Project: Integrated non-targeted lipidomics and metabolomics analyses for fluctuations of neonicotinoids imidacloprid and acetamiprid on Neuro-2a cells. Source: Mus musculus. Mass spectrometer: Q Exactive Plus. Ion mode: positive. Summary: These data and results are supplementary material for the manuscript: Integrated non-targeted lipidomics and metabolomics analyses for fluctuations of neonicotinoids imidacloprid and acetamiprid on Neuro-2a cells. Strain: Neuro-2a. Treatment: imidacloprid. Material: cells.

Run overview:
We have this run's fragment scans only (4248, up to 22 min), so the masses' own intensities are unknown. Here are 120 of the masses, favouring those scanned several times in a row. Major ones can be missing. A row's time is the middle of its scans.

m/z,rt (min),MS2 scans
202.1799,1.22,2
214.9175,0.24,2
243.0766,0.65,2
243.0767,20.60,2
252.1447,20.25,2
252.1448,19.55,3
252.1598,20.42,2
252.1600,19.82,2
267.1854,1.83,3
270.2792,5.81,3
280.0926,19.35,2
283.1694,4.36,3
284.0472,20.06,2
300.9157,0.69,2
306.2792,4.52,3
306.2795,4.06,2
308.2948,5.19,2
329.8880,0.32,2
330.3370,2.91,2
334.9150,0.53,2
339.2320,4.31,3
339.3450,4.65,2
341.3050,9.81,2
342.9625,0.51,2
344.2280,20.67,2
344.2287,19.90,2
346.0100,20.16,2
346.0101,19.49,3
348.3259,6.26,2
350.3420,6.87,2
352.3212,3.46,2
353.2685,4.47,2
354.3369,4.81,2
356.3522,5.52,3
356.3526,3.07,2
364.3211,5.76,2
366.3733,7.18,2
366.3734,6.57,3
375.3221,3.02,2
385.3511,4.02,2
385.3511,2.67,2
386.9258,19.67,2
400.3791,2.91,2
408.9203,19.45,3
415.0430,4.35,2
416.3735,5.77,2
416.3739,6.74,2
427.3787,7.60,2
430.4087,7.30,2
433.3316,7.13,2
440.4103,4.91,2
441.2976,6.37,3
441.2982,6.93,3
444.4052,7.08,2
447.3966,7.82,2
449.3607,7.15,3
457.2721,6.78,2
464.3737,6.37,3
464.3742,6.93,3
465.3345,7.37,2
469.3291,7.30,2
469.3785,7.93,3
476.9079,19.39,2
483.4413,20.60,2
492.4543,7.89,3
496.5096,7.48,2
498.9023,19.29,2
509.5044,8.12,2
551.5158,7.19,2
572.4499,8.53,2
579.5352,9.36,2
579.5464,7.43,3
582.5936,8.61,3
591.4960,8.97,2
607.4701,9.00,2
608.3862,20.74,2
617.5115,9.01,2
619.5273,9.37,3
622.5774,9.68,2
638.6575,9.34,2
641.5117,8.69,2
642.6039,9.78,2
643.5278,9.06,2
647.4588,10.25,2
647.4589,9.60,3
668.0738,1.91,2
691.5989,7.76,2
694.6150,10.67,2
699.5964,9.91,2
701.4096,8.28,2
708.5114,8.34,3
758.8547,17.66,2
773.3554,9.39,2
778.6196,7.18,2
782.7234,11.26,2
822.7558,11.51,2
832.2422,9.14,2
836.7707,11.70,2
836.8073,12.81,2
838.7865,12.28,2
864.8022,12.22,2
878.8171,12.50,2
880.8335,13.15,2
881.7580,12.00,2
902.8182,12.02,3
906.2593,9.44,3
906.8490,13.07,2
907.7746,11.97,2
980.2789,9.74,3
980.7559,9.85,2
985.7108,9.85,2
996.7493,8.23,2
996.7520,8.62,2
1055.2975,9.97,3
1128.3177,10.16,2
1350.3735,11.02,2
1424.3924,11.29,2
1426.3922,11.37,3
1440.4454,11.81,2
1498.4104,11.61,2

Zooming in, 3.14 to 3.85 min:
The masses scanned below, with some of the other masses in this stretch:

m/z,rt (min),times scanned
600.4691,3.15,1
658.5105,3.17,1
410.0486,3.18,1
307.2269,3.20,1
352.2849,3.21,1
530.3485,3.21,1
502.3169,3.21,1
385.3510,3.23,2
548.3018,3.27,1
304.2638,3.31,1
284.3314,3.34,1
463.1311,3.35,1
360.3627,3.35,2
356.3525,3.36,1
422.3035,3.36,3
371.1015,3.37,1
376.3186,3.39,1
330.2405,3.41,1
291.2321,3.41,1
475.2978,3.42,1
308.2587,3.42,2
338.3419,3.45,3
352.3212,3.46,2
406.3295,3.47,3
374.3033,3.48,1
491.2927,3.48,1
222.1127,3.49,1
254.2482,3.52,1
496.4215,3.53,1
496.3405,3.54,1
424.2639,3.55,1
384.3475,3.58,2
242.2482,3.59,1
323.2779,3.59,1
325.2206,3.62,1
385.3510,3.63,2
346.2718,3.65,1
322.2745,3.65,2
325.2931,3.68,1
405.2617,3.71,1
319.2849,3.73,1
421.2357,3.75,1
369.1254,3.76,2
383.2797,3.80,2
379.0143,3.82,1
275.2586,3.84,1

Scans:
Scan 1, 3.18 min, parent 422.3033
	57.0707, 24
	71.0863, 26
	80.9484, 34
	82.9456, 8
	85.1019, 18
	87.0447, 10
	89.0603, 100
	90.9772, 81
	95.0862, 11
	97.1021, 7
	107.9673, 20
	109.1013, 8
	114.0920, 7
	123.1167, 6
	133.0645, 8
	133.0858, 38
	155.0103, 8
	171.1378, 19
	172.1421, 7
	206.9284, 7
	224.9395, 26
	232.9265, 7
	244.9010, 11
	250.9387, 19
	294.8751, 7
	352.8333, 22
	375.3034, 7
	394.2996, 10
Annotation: Ion formula C23H45KNO3+; adduct and structure open. Another ion of the same compound would help confirm this.
Peaks: 57.0707 = C4H9+; 71.0863 = C5H11+; 85.1019 = C6H13+; 87.0447 = C4H7O2+; 95.0862 = C7H11+; 97.1021 = C7H13+; 109.1013 = C8H13+; 114.0920 = C6H12NO+; 133.0645 = C9H9O+; 155.0103 = C5H8KO3+; 171.1378 = C10H19O2+

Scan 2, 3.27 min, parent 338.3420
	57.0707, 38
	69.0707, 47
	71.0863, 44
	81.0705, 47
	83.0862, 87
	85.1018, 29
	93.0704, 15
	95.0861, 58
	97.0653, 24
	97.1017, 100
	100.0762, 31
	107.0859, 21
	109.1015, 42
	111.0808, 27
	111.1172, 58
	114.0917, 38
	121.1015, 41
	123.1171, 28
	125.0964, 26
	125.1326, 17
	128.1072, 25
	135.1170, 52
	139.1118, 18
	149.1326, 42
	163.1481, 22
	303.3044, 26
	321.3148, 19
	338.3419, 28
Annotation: Ion formula C22H44NO+; adduct and structure open. Class: Fatty Acyls.
Peaks: 57.0707 = C4H9+; 69.0707 = C5H9+; 71.0863 = C5H11+; 81.0705 = C6H9+; 83.0862 = C6H11+; 85.1018 = C6H13+; 93.0704 = C7H9+; 95.0861 = C7H11+; 97.0653 = C6H9O+; 97.1017 = C7H13+; 100.0762 = C5H10NO+; 107.0859 = C8H11+; 109.1015 = C8H13+; 111.0808 = C7H11O+; 111.1172 = C8H15+; 114.0917 = C6H12NO+; 121.1015 = C9H13+; 125.0964 = C8H13O+; 125.1326 = C9H17+; 128.1072 = C7H14NO+; 135.1170 = C10H15+; 139.1118 = C9H15O+; 149.1326 = C11H17+; 163.1481 = C12H19+; 303.3044 = C22H39+ loss of H2O + NH3; 321.3148 = C22H41O+ loss of NH3; 338.3419 = C22H44NO+ precursor

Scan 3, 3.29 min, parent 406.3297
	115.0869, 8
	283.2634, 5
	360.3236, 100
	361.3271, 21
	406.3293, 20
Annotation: Ion formula C23H45NNaO3+; adduct and structure open. Another ion of the same compound would help confirm this.
Peaks: 283.2634 = C18H35O2+; 360.3236 = C22H43NNaO+ loss of CH2O2; 406.3293 = C23H45NNaO3+ precursor

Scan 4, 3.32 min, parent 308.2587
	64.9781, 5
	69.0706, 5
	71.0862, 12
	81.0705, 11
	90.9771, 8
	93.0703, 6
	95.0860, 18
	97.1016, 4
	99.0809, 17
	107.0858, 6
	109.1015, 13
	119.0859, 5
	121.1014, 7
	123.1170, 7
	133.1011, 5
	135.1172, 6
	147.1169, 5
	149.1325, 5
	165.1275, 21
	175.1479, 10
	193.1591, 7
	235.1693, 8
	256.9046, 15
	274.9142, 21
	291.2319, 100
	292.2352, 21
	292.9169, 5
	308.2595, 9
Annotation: Ion formula C19H34NO2+; adduct and structure open.
Peaks: 69.0706 = C5H9+; 71.0862 = C5H11+; 81.0705 = C6H9+; 93.0703 = C7H9+; 95.0860 = C7H11+; 97.1016 = C7H13+; 99.0809 = C6H11O+; 107.0858 = C8H11+; 109.1015 = C8H13+; 119.0859 = C9H11+; 121.1014 = C9H13+; 133.1011 = C10H13+; 135.1172 = C10H15+; 147.1169 = C11H15+; 149.1325 = C11H17+; 165.1275 = C11H17O+; 175.1479 = C13H19+; 193.1591 = C13H21O+; 235.1693 = C15H23O2+ loss of C4H11N; 291.2319 = C19H31O2+ loss of NH3; 308.2595 = C19H34NO2+ precursor

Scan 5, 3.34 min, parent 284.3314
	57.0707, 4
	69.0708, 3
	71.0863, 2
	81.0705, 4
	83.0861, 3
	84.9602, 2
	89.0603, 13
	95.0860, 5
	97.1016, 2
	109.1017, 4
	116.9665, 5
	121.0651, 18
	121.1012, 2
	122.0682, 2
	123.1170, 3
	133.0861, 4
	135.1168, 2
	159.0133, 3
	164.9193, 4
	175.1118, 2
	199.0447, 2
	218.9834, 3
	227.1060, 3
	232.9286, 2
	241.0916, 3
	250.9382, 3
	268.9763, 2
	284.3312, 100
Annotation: Fragments with one fitting formula: 83.0861 C6H11+, 81.0705 C6H9+, 71.0863 C5H11+, 69.0708 C5H9+, 57.0707 C4H9+.

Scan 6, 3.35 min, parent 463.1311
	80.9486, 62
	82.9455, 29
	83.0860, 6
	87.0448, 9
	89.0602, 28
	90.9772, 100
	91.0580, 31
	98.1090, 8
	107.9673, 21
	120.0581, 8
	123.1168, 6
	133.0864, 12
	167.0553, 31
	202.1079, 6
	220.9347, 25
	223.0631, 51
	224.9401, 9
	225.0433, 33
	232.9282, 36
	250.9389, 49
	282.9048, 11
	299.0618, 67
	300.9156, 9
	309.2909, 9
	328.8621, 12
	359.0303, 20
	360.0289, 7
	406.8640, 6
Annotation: Fragments with one fitting formula: 133.0864 C6H13O3+, 89.0602 C4H9O2+, 87.0448 C4H7O2+, 83.0860 C6H11+.

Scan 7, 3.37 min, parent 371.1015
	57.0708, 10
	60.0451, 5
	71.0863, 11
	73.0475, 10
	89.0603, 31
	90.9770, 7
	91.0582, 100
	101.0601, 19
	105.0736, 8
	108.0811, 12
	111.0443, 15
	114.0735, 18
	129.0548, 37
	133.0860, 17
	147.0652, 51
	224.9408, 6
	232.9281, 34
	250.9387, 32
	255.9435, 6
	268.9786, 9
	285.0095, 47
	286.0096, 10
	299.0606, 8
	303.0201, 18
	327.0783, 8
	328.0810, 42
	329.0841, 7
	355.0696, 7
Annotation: Fragments with one fitting formula: 108.0811 C7H10N+, 101.0601 C5H9O2+, 89.0603 C4H9O2+, 71.0863 C5H11+, 60.0451 C2H6NO+, 57.0708 C4H9+.

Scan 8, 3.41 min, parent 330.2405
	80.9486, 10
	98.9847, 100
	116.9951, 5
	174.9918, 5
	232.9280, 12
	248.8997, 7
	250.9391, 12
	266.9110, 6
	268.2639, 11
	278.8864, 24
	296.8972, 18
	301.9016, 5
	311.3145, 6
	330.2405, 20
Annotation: Ion formula C19H33NNaO2+; adduct and structure open. Another ion of the same compound would help confirm this.

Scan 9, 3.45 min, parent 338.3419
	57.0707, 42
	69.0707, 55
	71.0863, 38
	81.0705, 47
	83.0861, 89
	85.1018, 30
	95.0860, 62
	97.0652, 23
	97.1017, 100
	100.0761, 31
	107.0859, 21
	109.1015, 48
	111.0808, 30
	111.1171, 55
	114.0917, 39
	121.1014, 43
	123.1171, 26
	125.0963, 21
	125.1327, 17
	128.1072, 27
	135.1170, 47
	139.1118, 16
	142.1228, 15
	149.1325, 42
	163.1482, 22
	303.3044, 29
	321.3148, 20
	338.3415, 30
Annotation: Ion formula C22H44NO+; adduct and structure open. Class: Fatty Acyls.
Peaks: 57.0707 = C4H9+; 69.0707 = C5H9+; 71.0863 = C5H11+; 81.0705 = C6H9+; 83.0861 = C6H11+; 85.1018 = C6H13+; 95.0860 = C7H11+; 97.0652 = C6H9O+; 97.1017 = C7H13+; 100.0761 = C5H10NO+; 107.0859 = C8H11+; 109.1015 = C8H13+; 111.0808 = C7H11O+; 111.1171 = C8H15+; 114.0917 = C6H12NO+; 121.1014 = C9H13+; 125.0963 = C8H13O+; 125.1327 = C9H17+; 128.1072 = C7H14NO+; 135.1170 = C10H15+; 139.1118 = C9H15O+; 142.1228 = C8H16NO+; 149.1325 = C11H17+; 163.1482 = C12H19+; 303.3044 = C22H39+ loss of H2O + NH3; 321.3148 = C22H41O+ loss of NH3; 338.3415 = C22H44NO+ precursor

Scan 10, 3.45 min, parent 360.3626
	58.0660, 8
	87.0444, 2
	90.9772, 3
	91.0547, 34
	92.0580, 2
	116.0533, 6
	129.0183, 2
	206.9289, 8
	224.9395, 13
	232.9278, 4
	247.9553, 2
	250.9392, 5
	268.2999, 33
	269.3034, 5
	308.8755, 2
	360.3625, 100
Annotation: Ion formula C25H46N+; adduct and structure open.
Peaks: 58.0660 = C3H8N+; 91.0547 = C7H7+; 268.2999 = C18H38N+ loss of C7H8; 360.3625 = C25H46N+ precursor

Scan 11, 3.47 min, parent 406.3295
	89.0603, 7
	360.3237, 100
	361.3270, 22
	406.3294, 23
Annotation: Ion formula C23H45NNaO3+; adduct and structure open. Another ion of the same compound would help confirm this.
Peaks: 360.3237 = C22H43NNaO+ loss of CH2O2; 406.3294 = C23H45NNaO3+ precursor

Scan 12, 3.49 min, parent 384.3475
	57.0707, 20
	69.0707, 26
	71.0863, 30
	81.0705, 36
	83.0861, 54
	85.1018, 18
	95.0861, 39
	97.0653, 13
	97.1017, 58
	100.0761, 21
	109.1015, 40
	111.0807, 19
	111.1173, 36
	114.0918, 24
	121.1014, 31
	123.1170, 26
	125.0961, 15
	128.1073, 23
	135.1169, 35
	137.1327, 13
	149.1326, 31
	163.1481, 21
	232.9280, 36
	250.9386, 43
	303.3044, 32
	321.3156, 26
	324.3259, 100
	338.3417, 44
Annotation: Ion formula C23H46NO3+; adduct and structure open.
Peaks: 57.0707 = C4H9+; 69.0707 = C5H9+; 71.0863 = C5H11+; 81.0705 = C6H9+; 83.0861 = C6H11+; 85.1018 = C6H13+; 95.0861 = C7H11+; 97.0653 = C6H9O+; 97.1017 = C7H13+; 100.0761 = C5H10NO+; 109.1015 = C8H13+; 111.0807 = C7H11O+; 111.1173 = C8H15+; 114.0918 = C6H12NO+; 121.1014 = C9H13+; 125.0961 = C8H13O+; 128.1073 = C7H14NO+; 135.1169 = C10H15+; 137.1327 = C10H17+; 149.1326 = C11H17+; 163.1481 = C12H19+; 303.3044 = C22H39+; 321.3156 = C22H41O+ loss of CH5NO2; 324.3259 = C21H42NO+ loss of C2H4O2; 338.3417 = C22H44NO+ loss of CH2O2

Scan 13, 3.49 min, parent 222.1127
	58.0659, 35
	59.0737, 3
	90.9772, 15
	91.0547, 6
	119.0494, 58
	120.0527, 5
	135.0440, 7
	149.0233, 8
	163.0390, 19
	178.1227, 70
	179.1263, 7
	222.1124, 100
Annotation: Ion formula C12H16NO3+; adduct and structure open.
Candidates for C12H16NO3 [M]+, with the chance of each: C[N+](C)(C)CC(=O)c1ccc(C(=O)O)cc1 (in silico) 0.09; C[N+](C)(C)C(C(=O)O)C(=O)c1ccccc1 (in silico) 0.07; none of these 0.84
Peaks: 58.0659 = C3H8N+; 91.0547 = C7H7+; 119.0494 = C8H7O+; 135.0440 = C8H7O2+ loss of C4H9NO; 149.0233 = C8H5O3+ loss of C4H11N; 163.0390 = C9H7O3+ loss of C3H9N; 178.1227 = C11H16NO+ loss of CO2; 222.1124 = C12H16NO3+ precursor

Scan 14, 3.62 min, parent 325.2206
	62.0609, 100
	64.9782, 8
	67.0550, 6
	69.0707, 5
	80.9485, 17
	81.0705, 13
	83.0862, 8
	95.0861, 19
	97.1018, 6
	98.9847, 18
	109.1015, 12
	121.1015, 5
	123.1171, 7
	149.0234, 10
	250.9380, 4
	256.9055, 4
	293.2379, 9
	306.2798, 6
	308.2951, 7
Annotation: Fragments with one fitting formula: 121.1015 C9H13+, 109.1015 C8H13+, 97.1018 C7H13+, 95.0861 C7H11+, 83.0862 C6H11+, 81.0705 C6H9+, 69.0707 C5H9+, 67.0550 C5H7+, 62.0609 C2H8NO+.

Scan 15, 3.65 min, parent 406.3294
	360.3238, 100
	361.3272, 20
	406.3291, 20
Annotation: Ion formula C23H45NNaO3+; adduct and structure open. Another ion of the same compound would help confirm this.
Peaks: 360.3238 = C22H43NNaO+ loss of CH2O2; 406.3291 = C23H45NNaO3+ precursor

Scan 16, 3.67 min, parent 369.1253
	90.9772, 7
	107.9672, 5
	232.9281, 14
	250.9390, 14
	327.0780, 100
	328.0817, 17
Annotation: [M+H]+ of C21H21O4P; probably 2-Isopropylphenyl diphenyl phosphate, CC(C)c1ccccc1OP(=O)(Oc1ccccc1)Oc1ccccc1 or a near isomer.
Candidates for C21H21O4P [M+H]+, with the chance of each: 2-Isopropylphenyl diphenyl phosphate, CC(C)c1ccccc1OP(=O)(Oc1ccccc1)Oc1ccccc1 0.26; diphenyl (4-propan-2-ylphenyl) phosphate, CC(C)c1ccc(OP(=O)(Oc2ccccc2)Oc2ccccc2)cc1 0.09; none of these 0.65
Peaks: 327.0780 = C18H16O4P+ loss of C3H6

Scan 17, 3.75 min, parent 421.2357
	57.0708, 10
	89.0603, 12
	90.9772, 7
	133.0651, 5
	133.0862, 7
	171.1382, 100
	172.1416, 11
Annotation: Ion C22H38KO5+, likely [M+K]+ of C22H38O5; structure open. Another ion of the same compound would help confirm this.
Peaks: 57.0708 = C4H9+; 133.0651 = C9H9O+; 171.1382 = C10H19O2+

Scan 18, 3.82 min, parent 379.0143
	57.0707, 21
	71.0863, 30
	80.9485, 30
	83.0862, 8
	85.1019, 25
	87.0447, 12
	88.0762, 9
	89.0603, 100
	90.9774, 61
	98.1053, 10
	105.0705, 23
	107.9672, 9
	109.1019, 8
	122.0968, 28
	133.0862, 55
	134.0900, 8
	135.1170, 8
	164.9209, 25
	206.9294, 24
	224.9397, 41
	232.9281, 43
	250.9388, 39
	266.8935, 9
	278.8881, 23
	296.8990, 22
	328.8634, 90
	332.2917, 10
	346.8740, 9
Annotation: Reads as inorganic or metal-containing ion.

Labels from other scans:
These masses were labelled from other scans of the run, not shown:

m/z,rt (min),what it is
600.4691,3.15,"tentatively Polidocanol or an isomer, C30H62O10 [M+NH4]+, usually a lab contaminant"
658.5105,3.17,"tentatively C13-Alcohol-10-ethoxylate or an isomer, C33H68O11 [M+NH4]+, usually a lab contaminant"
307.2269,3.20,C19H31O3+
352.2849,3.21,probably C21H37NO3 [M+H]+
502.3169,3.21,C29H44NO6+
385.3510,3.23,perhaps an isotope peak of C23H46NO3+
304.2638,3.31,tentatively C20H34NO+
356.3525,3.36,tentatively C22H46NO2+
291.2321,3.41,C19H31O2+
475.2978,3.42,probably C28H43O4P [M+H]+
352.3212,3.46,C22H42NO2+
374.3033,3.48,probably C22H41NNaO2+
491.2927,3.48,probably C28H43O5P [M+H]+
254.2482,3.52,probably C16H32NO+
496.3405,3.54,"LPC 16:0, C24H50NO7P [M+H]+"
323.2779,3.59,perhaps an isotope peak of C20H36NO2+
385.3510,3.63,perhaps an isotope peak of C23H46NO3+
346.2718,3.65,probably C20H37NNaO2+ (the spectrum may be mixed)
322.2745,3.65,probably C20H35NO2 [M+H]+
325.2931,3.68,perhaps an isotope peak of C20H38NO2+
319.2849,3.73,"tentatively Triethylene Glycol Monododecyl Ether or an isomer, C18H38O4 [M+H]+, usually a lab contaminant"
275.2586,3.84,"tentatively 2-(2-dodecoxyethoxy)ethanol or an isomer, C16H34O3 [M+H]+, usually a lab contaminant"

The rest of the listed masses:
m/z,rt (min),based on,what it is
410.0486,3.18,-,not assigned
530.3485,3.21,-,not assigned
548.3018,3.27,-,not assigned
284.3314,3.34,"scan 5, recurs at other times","not assigned (perhaps background, or a peak's tail)"
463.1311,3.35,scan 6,not assigned
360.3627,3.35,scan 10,C25H46N+
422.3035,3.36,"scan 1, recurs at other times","probably C23H45KNO3+ (perhaps background, or a peak's tail)"
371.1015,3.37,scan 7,not assigned
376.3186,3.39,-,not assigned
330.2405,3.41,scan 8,probably C19H33NNaO2+
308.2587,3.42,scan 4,C19H34NO2+
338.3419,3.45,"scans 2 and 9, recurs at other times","C22H44NO+ (perhaps background, or a peak's tail)"
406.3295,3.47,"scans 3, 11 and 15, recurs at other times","probably C23H45NNaO3+ (perhaps background, or a peak's tail)"
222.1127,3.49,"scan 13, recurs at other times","C12H16NO3+ (perhaps background, or a peak's tail)"
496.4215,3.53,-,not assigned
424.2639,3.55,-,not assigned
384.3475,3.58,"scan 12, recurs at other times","C23H46NO3+ (perhaps background, or a peak's tail)"
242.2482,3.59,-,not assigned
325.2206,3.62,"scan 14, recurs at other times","not assigned (perhaps background, or a peak's tail)"
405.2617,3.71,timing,probably [M+Na]+ of the molecule that gives 421.2357 (C22H38O5)
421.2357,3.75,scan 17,probably C22H38O5 [M+K]+
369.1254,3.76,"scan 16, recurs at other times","likely 2-Isopropylphenyl diphenyl phosphate or an isomer, C21H21O4P [M+H]+, usually a lab contaminant (perhaps background, or a peak's tail)"
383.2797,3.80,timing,probably [M+H]+ of the molecule that gives 421.2357 (C22H38O5)
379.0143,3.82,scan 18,probably an inorganic or metal-containing ion

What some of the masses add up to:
- At 3.75 min, 3 masses probably come from one molecule, C22H38O5: 421.2357 [M+K]+, 383.2797 [M+H]+ and 405.2617 [M+Na]+.